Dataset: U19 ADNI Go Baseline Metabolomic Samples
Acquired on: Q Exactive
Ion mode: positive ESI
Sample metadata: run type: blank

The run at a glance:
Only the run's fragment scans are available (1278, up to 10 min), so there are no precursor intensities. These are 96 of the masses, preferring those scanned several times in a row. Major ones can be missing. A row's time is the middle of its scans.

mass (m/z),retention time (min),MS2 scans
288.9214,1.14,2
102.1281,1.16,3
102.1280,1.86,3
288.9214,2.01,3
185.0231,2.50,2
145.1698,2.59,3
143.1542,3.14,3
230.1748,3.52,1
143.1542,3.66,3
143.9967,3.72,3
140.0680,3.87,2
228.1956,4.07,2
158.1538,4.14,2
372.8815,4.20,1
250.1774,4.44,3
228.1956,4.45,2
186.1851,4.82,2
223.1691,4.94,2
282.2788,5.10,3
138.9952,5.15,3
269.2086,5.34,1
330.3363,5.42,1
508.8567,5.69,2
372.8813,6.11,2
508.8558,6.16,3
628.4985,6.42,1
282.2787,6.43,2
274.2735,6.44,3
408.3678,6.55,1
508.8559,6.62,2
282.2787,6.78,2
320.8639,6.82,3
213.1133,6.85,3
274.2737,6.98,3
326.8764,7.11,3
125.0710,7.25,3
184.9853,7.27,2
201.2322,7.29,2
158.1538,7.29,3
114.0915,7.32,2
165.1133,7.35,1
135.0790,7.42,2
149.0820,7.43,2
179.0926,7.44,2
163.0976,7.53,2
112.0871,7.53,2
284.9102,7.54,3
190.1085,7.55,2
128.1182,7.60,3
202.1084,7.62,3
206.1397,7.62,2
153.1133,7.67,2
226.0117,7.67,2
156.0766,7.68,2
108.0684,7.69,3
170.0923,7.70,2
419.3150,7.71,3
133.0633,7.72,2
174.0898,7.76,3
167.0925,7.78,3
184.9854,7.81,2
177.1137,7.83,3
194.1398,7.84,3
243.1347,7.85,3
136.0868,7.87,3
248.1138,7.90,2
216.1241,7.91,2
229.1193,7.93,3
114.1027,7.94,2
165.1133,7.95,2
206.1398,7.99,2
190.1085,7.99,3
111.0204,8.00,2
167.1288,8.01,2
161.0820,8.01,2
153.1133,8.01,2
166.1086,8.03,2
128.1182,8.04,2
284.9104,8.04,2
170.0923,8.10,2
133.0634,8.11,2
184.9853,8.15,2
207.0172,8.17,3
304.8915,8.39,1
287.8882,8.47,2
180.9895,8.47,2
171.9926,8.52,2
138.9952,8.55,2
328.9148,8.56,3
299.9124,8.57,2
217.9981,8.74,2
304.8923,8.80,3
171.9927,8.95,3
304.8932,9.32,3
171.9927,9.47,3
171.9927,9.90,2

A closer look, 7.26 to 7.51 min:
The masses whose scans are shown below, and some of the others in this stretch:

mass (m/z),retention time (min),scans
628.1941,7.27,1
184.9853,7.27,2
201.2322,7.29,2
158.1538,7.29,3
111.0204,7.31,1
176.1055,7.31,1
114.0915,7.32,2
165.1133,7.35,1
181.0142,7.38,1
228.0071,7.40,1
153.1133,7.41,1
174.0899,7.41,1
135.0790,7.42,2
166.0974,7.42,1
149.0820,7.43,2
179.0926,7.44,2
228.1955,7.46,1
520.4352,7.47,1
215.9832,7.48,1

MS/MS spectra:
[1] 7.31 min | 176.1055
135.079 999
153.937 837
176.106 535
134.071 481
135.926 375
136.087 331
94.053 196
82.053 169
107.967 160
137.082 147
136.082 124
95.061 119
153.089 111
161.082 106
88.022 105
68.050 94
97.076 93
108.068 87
By mass alone: 161.082 C8H9N4+, 137.082 C6H9N4+, 136.087 C7H10N3+, 134.071 C7H8N3+. No formula scored well. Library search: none.

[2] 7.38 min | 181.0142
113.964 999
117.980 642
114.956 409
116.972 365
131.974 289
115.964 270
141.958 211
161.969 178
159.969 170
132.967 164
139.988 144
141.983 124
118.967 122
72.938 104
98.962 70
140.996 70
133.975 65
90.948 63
Likely inorganic or metal-containing ion.

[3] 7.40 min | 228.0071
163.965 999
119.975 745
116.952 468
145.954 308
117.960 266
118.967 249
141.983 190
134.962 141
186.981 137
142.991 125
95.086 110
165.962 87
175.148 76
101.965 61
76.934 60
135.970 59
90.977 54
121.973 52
Likely inorganic or metal-containing ion.

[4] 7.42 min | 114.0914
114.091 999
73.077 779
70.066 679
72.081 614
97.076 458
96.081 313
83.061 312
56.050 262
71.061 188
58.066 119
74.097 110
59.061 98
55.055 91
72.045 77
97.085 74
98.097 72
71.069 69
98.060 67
Ion C6H12NO+, likely [M+H]+ of C6H11NO; structure open.
Assigned peaks:
- 114.091: C6H12NO+ (precursor)
- 98.060: C5H8NO+
- 96.081: C6H10N+
- 72.081: C4H10N+
- 72.045: C3H6NO+
- 70.066: C4H8N+
- 58.066: C3H8N+
- 56.050: C3H6N+
- 55.055: C4H7+

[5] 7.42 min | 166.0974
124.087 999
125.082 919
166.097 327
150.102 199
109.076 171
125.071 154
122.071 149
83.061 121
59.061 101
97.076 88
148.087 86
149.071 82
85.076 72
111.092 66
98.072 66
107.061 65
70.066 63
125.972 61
Ion C8H12N3O+, likely [M+H]+ of C8H11N3O; structure open. This scan alone may not settle the call.
Assigned peaks:
- 166.097: C8H12N3O+ (precursor)
- 149.071: C8H9N2O+
- 148.087: C8H10N3+
- 125.071: C6H9N2O+
- 124.087: C6H10N3+
- 122.071: C6H8N3+
- 111.092: C6H11N2+
- 109.076: C6H9N2+
- 107.061: C6H7N2+
- 98.072: C4H8N3+
- 97.076: C5H9N2+
- 85.076: C4H9N2+
- 83.061: C4H7N2+
- 70.066: C4H8N+
- 59.061: C2H7N2+

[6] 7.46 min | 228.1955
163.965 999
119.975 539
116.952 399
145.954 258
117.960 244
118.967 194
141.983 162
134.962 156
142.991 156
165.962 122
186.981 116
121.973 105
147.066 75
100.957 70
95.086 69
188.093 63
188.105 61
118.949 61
Best ion formula, uncertain: C13H26NO2+. Some main peaks are unassigned, so the spectrum may be mixed.

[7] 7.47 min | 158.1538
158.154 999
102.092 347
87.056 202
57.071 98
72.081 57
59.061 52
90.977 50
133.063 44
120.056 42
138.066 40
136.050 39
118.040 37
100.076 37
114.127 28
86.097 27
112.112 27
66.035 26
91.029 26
Ion C9H20NO+, likely [M+H]+ of C9H19NO; structure open.
Assigned peaks:
- 158.154: C9H20NO+ (precursor)
- 114.127: C7H16N+
- 112.112: C7H14N+
- 102.092: C5H12NO+
- 100.076: C5H10NO+
- 86.097: C5H12N+
- 72.081: C4H10N+
- 57.071: C4H9+

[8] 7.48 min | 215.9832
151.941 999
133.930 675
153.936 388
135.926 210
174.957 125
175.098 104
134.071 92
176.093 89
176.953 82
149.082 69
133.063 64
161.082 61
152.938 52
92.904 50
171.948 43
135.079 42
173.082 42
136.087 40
Likely inorganic or metal-containing ion. This scan alone may not settle the call.

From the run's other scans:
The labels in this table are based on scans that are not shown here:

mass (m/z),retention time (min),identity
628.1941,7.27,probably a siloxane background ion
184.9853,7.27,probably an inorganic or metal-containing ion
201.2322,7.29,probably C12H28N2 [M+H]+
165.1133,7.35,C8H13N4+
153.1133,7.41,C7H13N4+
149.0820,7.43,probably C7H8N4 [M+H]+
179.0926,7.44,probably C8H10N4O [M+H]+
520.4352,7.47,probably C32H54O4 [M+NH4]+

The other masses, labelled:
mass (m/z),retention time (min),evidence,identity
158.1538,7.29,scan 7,probably C9H19NO [M+H]+
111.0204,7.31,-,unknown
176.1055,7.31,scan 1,unknown
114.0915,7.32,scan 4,probably C6H11NO [M+H]+
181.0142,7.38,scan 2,probably an inorganic or metal-containing ion
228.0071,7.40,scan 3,probably an inorganic or metal-containing ion
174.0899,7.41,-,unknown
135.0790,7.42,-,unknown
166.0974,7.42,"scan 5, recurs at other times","probably C8H11N3O [M+H]+ (perhaps background, or a peak's tail)"
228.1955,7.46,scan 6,tentatively C13H26NO2+ (the spectrum may be mixed)
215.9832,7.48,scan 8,probably an inorganic or metal-containing ion